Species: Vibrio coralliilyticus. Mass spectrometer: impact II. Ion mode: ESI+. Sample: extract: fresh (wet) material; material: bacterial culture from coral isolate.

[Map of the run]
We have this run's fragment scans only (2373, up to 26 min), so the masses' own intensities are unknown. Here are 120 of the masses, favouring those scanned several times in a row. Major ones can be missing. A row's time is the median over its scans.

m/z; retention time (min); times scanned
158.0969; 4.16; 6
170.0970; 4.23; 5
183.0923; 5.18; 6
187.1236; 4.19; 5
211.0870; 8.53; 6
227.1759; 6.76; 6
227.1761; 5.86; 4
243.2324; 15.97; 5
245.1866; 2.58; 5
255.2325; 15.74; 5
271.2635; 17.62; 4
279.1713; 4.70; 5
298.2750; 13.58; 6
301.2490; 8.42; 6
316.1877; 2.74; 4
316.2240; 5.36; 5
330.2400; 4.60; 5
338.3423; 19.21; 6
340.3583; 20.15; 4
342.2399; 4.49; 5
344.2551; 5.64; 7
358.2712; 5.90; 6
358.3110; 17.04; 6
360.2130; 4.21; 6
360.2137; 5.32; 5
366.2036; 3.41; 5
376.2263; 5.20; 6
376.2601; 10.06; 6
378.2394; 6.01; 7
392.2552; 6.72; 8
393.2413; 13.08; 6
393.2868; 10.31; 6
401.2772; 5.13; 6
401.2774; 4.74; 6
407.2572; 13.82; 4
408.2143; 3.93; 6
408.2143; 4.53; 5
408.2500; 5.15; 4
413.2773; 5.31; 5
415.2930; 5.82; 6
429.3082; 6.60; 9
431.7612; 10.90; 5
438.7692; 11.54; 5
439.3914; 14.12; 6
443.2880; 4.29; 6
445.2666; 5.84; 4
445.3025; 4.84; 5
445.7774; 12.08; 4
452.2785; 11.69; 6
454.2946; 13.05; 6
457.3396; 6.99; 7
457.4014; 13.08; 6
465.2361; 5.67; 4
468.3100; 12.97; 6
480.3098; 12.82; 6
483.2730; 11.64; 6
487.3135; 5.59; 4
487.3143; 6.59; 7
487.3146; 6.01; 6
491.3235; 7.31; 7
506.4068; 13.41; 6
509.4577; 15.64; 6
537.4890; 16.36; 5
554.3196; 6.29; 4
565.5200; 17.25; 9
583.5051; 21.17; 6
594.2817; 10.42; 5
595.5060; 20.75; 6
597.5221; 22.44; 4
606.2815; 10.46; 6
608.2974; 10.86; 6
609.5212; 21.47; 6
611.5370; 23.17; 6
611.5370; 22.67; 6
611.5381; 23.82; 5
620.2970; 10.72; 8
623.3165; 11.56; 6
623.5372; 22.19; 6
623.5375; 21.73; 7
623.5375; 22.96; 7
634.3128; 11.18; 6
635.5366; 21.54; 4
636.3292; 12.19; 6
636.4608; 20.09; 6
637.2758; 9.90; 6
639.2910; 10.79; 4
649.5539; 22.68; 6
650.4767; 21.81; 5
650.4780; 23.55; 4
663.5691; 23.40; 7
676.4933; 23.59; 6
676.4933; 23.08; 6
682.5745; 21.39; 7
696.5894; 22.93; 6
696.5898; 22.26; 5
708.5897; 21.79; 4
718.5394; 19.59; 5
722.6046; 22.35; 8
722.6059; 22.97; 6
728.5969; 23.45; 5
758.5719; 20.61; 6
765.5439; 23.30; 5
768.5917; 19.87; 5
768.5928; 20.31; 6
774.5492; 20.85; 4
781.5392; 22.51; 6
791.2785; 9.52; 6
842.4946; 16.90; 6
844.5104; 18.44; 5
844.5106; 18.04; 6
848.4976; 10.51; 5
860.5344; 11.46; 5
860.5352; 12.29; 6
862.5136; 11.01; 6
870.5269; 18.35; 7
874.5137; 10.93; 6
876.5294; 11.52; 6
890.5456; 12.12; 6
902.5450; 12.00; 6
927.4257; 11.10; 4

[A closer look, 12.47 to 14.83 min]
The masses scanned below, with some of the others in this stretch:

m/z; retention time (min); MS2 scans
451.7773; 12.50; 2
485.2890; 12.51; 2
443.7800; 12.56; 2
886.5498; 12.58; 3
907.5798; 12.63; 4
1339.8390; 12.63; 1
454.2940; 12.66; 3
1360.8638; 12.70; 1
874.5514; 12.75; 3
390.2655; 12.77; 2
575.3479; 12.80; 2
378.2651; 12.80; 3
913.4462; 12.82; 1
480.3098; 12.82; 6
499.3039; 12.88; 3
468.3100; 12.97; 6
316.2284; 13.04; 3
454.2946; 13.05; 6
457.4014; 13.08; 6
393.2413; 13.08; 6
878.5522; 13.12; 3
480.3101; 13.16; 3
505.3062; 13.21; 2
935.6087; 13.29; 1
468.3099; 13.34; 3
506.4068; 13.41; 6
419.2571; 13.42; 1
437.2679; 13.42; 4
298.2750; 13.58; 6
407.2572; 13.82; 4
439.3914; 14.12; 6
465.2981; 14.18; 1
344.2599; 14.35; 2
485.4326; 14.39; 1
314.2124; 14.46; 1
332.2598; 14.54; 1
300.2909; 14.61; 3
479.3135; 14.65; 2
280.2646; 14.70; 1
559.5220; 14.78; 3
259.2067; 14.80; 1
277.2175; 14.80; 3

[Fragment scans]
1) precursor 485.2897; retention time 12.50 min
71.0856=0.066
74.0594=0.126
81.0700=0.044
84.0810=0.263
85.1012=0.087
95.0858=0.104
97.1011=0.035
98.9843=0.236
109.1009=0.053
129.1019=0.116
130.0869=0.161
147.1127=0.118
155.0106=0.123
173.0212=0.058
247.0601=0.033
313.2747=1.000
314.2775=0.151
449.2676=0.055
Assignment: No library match. No formula scored well. Small ions: 147.1127 C6H15N2O2+, 129.1019 C6H13N2O+, 109.1009 C8H13+, 95.0858 C7H11+, 85.1012 C6H13+, 84.0810 C5H10N+, 74.0594 C3H8NO+, 71.0856 C5H11+. Often a marker: 84.0810 (lysine or pipecolate immonium); isomers are possible.

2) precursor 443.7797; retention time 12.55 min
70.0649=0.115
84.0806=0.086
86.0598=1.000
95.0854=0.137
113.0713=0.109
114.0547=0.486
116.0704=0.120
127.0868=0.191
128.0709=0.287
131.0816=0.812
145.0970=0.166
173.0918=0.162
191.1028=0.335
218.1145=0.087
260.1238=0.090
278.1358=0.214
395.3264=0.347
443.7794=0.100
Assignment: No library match. No formula scored well. Small ions: 173.0918 C7H13N2O3+, 145.0970 C6H13N2O2+, 131.0816 C5H11N2O2+, 128.0709 C6H10NO2+, 127.0868 C6H11N2O+, 116.0704 C5H10NO2+, 114.0547 C5H8NO2+, 113.0713 C5H9N2O+, 95.0854 C7H11+, 86.0598 C4H8NO+, 84.0806 C5H10N+, 70.0649 C4H8N+.

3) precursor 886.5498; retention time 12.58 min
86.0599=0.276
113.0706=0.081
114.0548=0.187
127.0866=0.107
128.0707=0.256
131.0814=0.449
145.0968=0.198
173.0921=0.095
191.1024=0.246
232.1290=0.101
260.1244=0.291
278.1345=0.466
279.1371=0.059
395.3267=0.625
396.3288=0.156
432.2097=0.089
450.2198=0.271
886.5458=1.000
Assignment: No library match. No formula scored well. Small ions: 173.0921 C7H13N2O3+, 145.0968 C6H13N2O2+, 131.0814 C5H11N2O2+, 128.0707 C6H10NO2+, 127.0866 C6H11N2O+, 114.0548 C5H8NO2+, 113.0706 C5H9N2O+, 86.0599 C4H8NO+.

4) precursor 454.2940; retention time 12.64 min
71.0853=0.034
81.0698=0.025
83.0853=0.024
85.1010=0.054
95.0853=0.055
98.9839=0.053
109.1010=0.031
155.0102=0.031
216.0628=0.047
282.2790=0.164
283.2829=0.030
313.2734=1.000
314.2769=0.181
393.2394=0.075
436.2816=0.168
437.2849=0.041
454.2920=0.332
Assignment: LPE 16:0, C21H44NO7P, [M+H]+; lysophosphatidylethanolamine by its class-specific fragments. Branching and the place of the chain on the backbone are not determined.
Peak formulas, by exact mass: 454.2920 precursor; 436.2816 C21H43NO6P+; 393.2394 C19H38O6P+; 313.2734 C19H37O3+; 282.2790 C18H36NO+; 216.0628 C5H15NO6P+; 98.9839 H4O4P+; 95.0853 C7H11+; 85.1010 C6H13+

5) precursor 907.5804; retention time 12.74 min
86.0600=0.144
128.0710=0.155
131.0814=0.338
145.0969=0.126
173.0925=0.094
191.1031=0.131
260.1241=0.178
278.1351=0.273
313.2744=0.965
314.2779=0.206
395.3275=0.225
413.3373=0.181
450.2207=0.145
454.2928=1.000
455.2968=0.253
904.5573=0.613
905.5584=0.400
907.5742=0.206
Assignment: Appears at about the same time as scan 4, and together they fit one molecule, C21H44NO7P, as [M+H]+ there and [2M+H]+ here. So this ion is probably C42H89N2O14P2+.
Peak formulas, by exact mass: 907.5742 precursor; 454.2928 C21H45NO7P+; 413.3373 C23H45N2O4+; 313.2744 C19H37O3+; 191.1031 C7H15N2O4+; 173.0925 C7H13N2O3+; 145.0969 C6H13N2O2+; 131.0814 C5H11N2O2+; 128.0710 C6H10NO2+; 86.0600 C4H8NO+

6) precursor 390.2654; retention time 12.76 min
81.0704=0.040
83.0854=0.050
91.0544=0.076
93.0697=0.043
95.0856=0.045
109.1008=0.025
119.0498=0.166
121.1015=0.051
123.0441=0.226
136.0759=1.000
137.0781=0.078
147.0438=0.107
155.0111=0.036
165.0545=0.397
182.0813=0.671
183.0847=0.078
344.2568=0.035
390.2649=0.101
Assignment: A weak lead: FA 14:1 amide of tyrosine, C23H35NO4, [M+H]+. (p = 0.66).
Peak formulas, by exact mass: 390.2649 precursor; 182.0813 C9H12NO3+; 165.0545 C9H9O3+; 147.0438 C9H7O2+; 136.0759 C8H10NO+; 123.0441 C7H7O2+; 121.1015 C9H13+; 119.0498 C8H7O+; 95.0856 C7H11+; 93.0697 C7H9+; 91.0544 C7H7+; 83.0854 C6H11+; 81.0704 C6H9+

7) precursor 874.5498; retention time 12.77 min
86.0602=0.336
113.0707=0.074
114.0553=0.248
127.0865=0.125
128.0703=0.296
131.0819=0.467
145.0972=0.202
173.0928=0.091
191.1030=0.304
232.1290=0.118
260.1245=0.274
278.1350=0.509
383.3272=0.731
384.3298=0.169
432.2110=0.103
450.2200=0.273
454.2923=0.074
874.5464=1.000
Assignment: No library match. No formula scored well. Small ions: 145.0972 C6H13N2O2+, 131.0819 C5H11N2O2+, 128.0703 C6H10NO2+, 127.0865 C6H11N2O+, 114.0553 C5H8NO2+, 113.0707 C5H9N2O+, 86.0602 C4H8NO+.

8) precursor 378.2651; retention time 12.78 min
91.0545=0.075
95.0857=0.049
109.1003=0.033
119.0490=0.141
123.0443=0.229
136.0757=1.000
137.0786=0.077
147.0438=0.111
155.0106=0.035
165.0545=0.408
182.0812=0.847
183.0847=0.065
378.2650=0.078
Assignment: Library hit: Tyr-C13:0; C22H35NO4; [M+H]+; CCCCCCCCCCCCC(=O)NC(Cc1ccc(O)cc1)C(=O)O. Chain, branch and double-bond positions are not determined. Compound class: Organic acids and derivatives / Carboxylic acids and derivatives.
Peak formulas, by exact mass: 378.2650 precursor; 182.0812 C9H12NO3+; 165.0545 C9H9O3+; 147.0438 C9H7O2+; 136.0757 C8H10NO+; 123.0443 C7H7O2+; 119.0490 C8H7O+; 109.1003 C8H13+; 95.0857 C7H11+; 91.0545 C7H7+

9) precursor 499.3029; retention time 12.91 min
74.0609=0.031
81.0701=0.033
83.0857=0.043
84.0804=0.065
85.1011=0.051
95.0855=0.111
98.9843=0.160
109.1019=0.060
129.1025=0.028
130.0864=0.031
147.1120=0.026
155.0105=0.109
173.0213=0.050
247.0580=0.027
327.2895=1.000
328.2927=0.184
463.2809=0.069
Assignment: A weak lead: LPG 17:0, C23H47O9P, [M+H]+. (p = 0.68).
Peak formulas, by exact mass: 463.2809 C23H44O7P+; 327.2895 C20H39O3+; 173.0213 C3H10O6P+; 155.0105 C3H8O5P+; 109.1019 C8H13+; 98.9843 H4O4P+; 95.0855 C7H11+; 85.1011 C6H13+; 83.0857 C6H11+

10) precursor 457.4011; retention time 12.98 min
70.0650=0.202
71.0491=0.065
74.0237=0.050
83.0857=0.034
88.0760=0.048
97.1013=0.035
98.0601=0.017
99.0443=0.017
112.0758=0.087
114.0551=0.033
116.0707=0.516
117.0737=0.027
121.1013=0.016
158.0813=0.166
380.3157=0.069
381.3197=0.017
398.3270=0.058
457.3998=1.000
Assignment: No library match. Ranked ion formulas (unconfirmed): C26H53N2O4+ 0.66. If right, neutral C26H52N2O4, [M+H]+. Assuming C26H53N2O4+: fragment formulas: 398.3270 C23H44NO4+, 380.3157 C23H42NO3+, 158.0813 C7H12NO3+, 116.0707 C5H10NO2+, 114.0551 C5H8NO2+, 112.0758 C6H10NO+, 97.1013 C7H13+, 88.0760 C4H10NO+, 83.0857 C6H11+, 74.0237 C2H4NO2+, 71.0491 C4H7O+, 70.0650 C4H8N+. Mass differences fit C3H9N to 398.3270.

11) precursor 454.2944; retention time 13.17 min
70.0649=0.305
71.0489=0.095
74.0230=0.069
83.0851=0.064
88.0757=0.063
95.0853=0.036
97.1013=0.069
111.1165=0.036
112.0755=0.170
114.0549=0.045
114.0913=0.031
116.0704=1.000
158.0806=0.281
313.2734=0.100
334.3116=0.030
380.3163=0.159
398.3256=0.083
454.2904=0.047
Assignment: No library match. Ranked ion formulas (unconfirmed): C21H45NO7P+ 0.50; C28H40NO4+ 0.10. Mass differences fit C2H8NO4P to 313.2734. Small ions: 116.0704 C5H10NO2+, 112.0755 C6H10NO+, 97.1013 C7H13+, 88.0757 C4H10NO+, 83.0851 C6H11+, 74.0230 C2H4NO2+, 71.0489 C4H7O+, 70.0649 C4H8N+. Often a marker: 70.0649 (proline immonium); isomers are possible.

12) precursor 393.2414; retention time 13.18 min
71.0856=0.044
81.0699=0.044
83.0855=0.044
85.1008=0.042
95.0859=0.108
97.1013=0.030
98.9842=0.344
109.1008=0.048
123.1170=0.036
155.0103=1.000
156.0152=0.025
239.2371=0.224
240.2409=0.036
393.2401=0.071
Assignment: Best ion formula, uncertain: C19H38O6P+. (p = 0.86). Likely class: Glycerophospholipids.
Peak formulas, by exact mass: 393.2401 precursor; 239.2371 C16H31O+; 155.0103 C3H8O5P+; 109.1008 C8H13+; 98.9842 H4O4P+; 95.0859 C7H11+; 85.1008 C6H13+; 83.0855 C6H11+; 81.0699 C6H9+; 71.0856 C5H11+
Ranked candidates for C19H37O6P [M+H]+: CPA(16:0/0:0), CCCCCCCCCCCCCCCC(=O)OCC1COP(=O)(O)O1, p=0.44; something else, p=0.56

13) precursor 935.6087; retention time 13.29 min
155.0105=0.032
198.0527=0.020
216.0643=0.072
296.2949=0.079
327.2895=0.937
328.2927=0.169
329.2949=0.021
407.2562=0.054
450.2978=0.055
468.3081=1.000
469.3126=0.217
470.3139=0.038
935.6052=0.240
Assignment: Ion formula C44H93N2O14P2+; adduct and structure open. (p = 0.96). Likely class: Glycerophospholipids.
Peak formulas, by exact mass: 935.6052 precursor; 468.3081 C22H47NO7P+; 450.2978 C22H45NO6P+; 327.2895 C20H39O3+; 296.2949 C19H38NO+

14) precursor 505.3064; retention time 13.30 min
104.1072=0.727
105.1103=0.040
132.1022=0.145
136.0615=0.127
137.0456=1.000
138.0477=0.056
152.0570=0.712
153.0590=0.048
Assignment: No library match. No formula scored well. Small ions: 137.0456 C5H5N4O+, 136.0615 C5H6N5+, 132.1022 C6H14NO2+, 104.1072 C5H14NO+. Often a marker: 104.1072 (choline); isomers are possible.

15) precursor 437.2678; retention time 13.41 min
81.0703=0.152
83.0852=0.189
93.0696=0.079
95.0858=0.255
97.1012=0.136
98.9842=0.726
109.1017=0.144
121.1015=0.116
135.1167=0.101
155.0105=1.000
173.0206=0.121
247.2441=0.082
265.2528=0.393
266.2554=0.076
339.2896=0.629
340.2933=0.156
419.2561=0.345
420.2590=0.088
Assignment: C21H41O7P, seen as [M+H]+: LPA 18:1. The chain is known only by its carbons and double bonds. (lysophosphatidic acid).
Peak formulas, by exact mass: 339.2896 C21H39O3+; 265.2528 C18H33O+; 173.0206 C3H10O6P+; 155.0105 C3H8O5P+; 135.1167 C10H15+; 121.1015 C9H13+; 109.1017 C8H13+; 98.9842 H4O4P+; 97.1012 C7H13+; 95.0858 C7H11+; 93.0696 C7H9+; 83.0852 C6H11+; 81.0703 C6H9+

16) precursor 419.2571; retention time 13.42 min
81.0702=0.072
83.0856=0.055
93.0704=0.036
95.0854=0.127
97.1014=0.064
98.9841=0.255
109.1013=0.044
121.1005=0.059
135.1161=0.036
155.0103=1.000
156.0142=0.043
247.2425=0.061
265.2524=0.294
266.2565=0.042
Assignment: Elutes with scan 15, and together they fit one molecule, C21H41O7P, as [M+H]+ there and [M+H-H2O]+ here. So this ion is probably C21H40O6P+.
Peak formulas, by exact mass: 265.2524 C18H33O+; 247.2425 C18H31+; 155.0103 C3H8O5P+; 121.1005 C9H13+; 109.1013 C8H13+; 98.9841 H4O4P+; 97.1014 C7H13+; 95.0854 C7H11+; 83.0856 C6H11+; 81.0702 C6H9+

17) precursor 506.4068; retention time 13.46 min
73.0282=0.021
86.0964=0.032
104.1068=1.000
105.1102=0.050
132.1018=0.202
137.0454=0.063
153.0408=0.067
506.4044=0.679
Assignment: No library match. Ranked ion formulas (unconfirmed): C27H56NO7+ 0.55. Small ions: 132.1018 C6H14NO2+, 104.1068 C5H14NO+. Often a marker: 104.1068 (choline); isomers are possible.

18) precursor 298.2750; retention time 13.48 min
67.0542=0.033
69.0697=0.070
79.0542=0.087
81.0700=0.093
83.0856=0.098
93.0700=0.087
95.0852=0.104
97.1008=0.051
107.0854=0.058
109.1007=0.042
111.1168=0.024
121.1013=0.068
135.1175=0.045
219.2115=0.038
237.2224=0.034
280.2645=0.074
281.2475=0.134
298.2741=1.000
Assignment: Ion formula C18H36NO2+; adduct and structure open. (p = 1.00). Likely class: Organonitrogen compounds.
Peak formulas, by exact mass: 298.2741 precursor; 281.2475 C18H33O2+; 219.2115 C16H27+; 135.1175 C10H15+; 121.1013 C9H13+; 111.1168 C8H15+; 109.1007 C8H13+; 107.0854 C8H11+; 97.1008 C7H13+; 95.0852 C7H11+; 93.0700 C7H9+; 83.0856 C6H11+; 81.0700 C6H9+; 79.0542 C6H7+; 69.0697 C5H9+; 67.0542 C5H7+

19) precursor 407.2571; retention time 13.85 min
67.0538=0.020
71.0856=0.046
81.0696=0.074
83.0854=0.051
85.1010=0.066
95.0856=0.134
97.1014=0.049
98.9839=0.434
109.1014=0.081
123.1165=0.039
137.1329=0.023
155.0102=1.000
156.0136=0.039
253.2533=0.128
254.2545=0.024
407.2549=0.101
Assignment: Ion formula C20H40O6P+; adduct and structure open. (p = 0.96). Likely class: Glycerophospholipids.
Peak formulas, by exact mass: 407.2549 precursor; 253.2533 C17H33O+; 155.0102 C3H8O5P+; 109.1014 C8H13+; 98.9839 H4O4P+; 97.1014 C7H13+; 95.0856 C7H11+; 85.1010 C6H13+; 83.0854 C6H11+; 81.0696 C6H9+; 71.0856 C5H11+

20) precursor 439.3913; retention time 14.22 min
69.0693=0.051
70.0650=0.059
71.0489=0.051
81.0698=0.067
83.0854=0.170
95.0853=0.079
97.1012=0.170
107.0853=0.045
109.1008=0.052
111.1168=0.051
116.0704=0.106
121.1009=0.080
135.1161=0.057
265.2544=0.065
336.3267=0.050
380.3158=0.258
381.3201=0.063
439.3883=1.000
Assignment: Ion formula C26H51N2O3+; adduct and structure open. (p = 0.99).
Peak formulas, by exact mass: 439.3883 precursor; 380.3158 C23H42NO3+; 336.3267 C22H42NO+; 135.1161 C10H15+; 121.1009 C9H13+; 116.0704 C5H10NO2+; 111.1168 C8H15+; 109.1008 C8H13+; 107.0853 C8H11+; 97.1012 C7H13+; 95.0853 C7H11+; 83.0854 C6H11+; 81.0698 C6H9+; 71.0489 C4H7O+; 70.0650 C4H8N+; 69.0693 C5H9+

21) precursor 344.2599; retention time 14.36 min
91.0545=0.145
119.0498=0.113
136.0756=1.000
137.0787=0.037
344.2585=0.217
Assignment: Ion formula C22H34NO2+; adduct and structure open. (p = 1.00).
Peak formulas, by exact mass: 344.2585 precursor; 136.0756 C8H10NO+; 119.0498 C8H7O+; 91.0545 C7H7+

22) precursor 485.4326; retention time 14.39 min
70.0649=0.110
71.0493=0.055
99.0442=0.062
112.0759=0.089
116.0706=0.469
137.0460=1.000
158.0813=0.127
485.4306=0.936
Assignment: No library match. No formula scored well. Small ions: 158.0813 C7H12NO3+, 137.0460 C5H5N4O+, 116.0706 C5H10NO2+, 112.0759 C6H10NO+, 99.0442 C5H7O2+, 71.0493 C4H7O+, 70.0649 C4H8N+.

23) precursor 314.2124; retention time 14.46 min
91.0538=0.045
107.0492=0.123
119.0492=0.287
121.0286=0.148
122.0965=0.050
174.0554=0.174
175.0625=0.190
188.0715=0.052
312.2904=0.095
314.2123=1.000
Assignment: Best ion formula, uncertain: C20H28NO2+. (p = 0.88).
Peak formulas, by exact mass: 314.2123 precursor; 175.0625 C10H9NO2+•; 174.0554 C10H8NO2+; 122.0965 C8H12N+; 121.0286 C7H5O2+; 119.0492 C8H7O+; 107.0492 C7H7O+; 91.0538 C7H7+
Ranked candidates for C20H27NO2 [M+H]+: CC1CN(CCCc2ccco2)CCC1(C)c1cccc(O)c1, p=0.11; something else, p=0.89

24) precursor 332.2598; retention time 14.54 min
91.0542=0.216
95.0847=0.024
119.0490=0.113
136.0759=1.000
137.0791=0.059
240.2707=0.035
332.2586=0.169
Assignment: Ion formula C21H34NO2+; adduct and structure open. (p = 0.94).
Peak formulas, by exact mass: 332.2586 precursor; 136.0759 C8H10NO+; 119.0490 C8H7O+; 91.0542 C7H7+
Ranked candidates for C21H35NO3 [M+H-H2O]+: CCCCCCCCCCCCC(=O)NCC(O)c1ccc(O)cc1 (in silico), p=0.12; something else, p=0.88

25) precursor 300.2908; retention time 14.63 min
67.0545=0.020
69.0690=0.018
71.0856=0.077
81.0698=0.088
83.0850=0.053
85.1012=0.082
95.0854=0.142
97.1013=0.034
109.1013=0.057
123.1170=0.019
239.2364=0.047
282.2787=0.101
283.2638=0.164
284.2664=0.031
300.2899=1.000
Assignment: [M+H]+ of C18H37NO2; probably Palmitoylethanolamide, CCCCCCCCCCCCCCCC(=O)NCCO or a near isomer. (p = 0.75). Likely class: Organonitrogen compounds.
Peak formulas, by exact mass: 300.2899 precursor; 283.2638 C18H35O2+; 282.2787 C18H36NO+; 239.2364 C16H31O+; 123.1170 C9H15+; 109.1013 C8H13+; 97.1013 C7H13+; 95.0854 C7H11+; 85.1012 C6H13+; 83.0850 C6H11+; 81.0698 C6H9+; 71.0856 C5H11+; 69.0690 C5H9+; 67.0545 C5H7+

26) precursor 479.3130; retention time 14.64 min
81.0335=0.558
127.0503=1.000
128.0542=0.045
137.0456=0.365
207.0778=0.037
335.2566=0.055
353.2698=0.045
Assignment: Best ion formula, uncertain: C26H43N2O6+. (p = 0.67). Likely class: Pyrimidine nucleosides.
Peak formulas, by exact mass: 353.2698 C21H37O4+; 335.2566 C21H35O3+; 127.0503 C5H7N2O2+; 81.0335 C5H5O+
Ranked candidates for C26H42N2O6 [M+H]+: CCCCCCC=CCCCCCCCC(=O)OCC1OC(n2cc(C)c(=O)[nH]c2=O)CC1O (in silico), p=0.12; something else, p=0.88

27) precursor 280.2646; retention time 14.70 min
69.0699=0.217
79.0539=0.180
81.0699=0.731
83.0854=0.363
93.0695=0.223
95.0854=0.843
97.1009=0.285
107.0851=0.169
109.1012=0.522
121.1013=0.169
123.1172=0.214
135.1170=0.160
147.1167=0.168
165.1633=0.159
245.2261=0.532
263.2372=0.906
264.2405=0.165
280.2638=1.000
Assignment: Ion formula C18H34NO+; adduct and structure open. (p = 1.00). Likely class: Fatty Acyls.
Peak formulas, by exact mass: 280.2638 precursor; 263.2372 C18H31O+; 245.2261 C18H29+; 165.1633 C12H21+; 147.1167 C11H15+; 135.1170 C10H15+; 123.1172 C9H15+; 121.1013 C9H13+; 109.1012 C8H13+; 107.0851 C8H11+; 97.1009 C7H13+; 95.0854 C7H11+; 93.0695 C7H9+; 83.0854 C6H11+; 81.0699 C6H9+; 79.0539 C6H7+; 69.0699 C5H9+

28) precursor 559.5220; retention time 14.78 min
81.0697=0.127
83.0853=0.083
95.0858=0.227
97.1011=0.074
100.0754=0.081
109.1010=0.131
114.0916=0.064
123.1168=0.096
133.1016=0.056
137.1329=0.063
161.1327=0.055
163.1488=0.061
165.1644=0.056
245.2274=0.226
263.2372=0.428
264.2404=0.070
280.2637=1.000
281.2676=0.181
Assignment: Ion formula C36H67N2O2+; adduct and structure open. (p = 0.97).
Peak formulas, by exact mass: 280.2637 C18H34NO+; 263.2372 C18H31O+; 165.1644 C12H21+; 163.1488 C12H19+; 161.1327 C12H17+; 137.1329 C10H17+; 133.1016 C10H13+; 123.1168 C9H15+; 114.0916 C6H12NO+; 109.1010 C8H13+; 100.0754 C5H10NO+; 97.1011 C7H13+; 95.0858 C7H11+; 83.0853 C6H11+; 81.0697 C6H9+

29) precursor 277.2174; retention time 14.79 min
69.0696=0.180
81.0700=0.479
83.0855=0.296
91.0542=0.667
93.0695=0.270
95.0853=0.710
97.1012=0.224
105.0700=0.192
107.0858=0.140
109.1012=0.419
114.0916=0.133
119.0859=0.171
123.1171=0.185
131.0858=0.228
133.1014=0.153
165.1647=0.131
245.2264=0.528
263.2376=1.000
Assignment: Ion formula C18H29O2+; adduct and structure open. (p = 0.99).
Peak formulas, by exact mass: 133.1014 C10H13+; 131.0858 C10H11+; 123.1171 C9H15+; 119.0859 C9H11+; 109.1012 C8H13+; 107.0858 C8H11+; 105.0700 C8H9+; 97.1012 C7H13+; 95.0853 C7H11+; 93.0695 C7H9+; 91.0542 C7H7+; 83.0855 C6H11+; 81.0700 C6H9+; 69.0696 C5H9+
Ranked candidates for C18H28O2 [M+H]+: 12-Phenyldodecanoic acid, O=C(O)CCCCCCCCCCCc1ccccc1, p=0.29; something else, p=0.71

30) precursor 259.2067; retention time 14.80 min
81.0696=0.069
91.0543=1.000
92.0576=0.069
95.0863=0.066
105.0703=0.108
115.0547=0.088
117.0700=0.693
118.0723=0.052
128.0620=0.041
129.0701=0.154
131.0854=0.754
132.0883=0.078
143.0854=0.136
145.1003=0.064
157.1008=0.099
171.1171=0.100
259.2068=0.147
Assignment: Ion formula C18H27O+; adduct and structure open. (p = 1.00).
Peak formulas, by exact mass: 259.2068 precursor; 171.1171 C13H15+; 157.1008 C12H13+; 145.1003 C11H13+; 143.0854 C11H11+; 131.0854 C10H11+; 129.0701 C10H9+; 117.0700 C9H9+; 115.0547 C9H7+; 105.0703 C8H9+; 95.0863 C7H11+; 91.0543 C7H7+; 81.0696 C6H9+

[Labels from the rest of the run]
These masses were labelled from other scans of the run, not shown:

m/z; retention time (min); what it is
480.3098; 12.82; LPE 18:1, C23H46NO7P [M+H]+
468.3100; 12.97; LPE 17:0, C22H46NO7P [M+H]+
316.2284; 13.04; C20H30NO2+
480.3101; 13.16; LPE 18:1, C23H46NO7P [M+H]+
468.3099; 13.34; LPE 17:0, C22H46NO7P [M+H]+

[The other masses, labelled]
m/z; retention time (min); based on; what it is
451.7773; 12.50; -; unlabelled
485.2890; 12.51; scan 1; unlabelled
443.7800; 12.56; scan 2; unlabelled
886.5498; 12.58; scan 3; unlabelled
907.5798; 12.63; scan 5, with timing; probably [2M+H]+ of the molecule that gives 454.2940 (LPE 16:0)
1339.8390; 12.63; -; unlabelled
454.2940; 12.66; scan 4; LPE 16:0, C21H44NO7P [M+H]+
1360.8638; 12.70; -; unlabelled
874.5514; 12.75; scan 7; unlabelled
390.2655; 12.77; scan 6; tentatively FA 14:1 amide of tyrosine, C23H35NO4 [M+H]+
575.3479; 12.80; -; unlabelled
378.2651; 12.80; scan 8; putatively Tyr-C13:0 or an isomer, C22H35NO4 [M+H]+
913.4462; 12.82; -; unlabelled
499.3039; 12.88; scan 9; tentatively LPG 17:0, C23H47O9P [M+H]+
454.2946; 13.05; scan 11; unlabelled
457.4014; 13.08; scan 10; unlabelled
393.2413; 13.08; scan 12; tentatively C19H38O6P+
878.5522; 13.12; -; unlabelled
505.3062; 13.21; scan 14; unlabelled
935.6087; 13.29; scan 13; C44H93N2O14P2+
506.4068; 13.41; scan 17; unlabelled
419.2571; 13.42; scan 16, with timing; probably [M+H-H2O]+ of the molecule that gives 437.2679 (putatively LPA 18:1)
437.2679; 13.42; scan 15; putatively LPA 18:1, C21H41O7P [M+H]+
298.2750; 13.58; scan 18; C18H36NO2+
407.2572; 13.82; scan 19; C20H40O6P+
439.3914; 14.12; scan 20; C26H51N2O3+
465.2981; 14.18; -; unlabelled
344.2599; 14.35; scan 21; C22H34NO2+
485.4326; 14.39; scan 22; unlabelled
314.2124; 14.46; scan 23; tentatively C20H28NO2+
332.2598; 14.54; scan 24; C21H34NO2+
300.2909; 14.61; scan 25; likely Palmitoylethanolamide or an isomer, C18H37NO2 [M+H]+
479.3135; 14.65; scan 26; tentatively C26H43N2O6+
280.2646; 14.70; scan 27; C18H34NO+
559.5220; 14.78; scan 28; C36H67N2O2+
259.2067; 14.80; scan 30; C18H27O+
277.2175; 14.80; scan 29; C18H29O2+

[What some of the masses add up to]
- At 12.66 min, 2 masses probably come from one molecule, LPE 16:0 (C21H44NO7P): 454.2940 [M+H]+ and 907.5798 [2M+H]+.
- At 13.42 min, 2 masses probably come from one molecule, putatively LPA 18:1 (C21H41O7P): 437.2679 [M+H]+ and 419.2571 [M+H-H2O]+.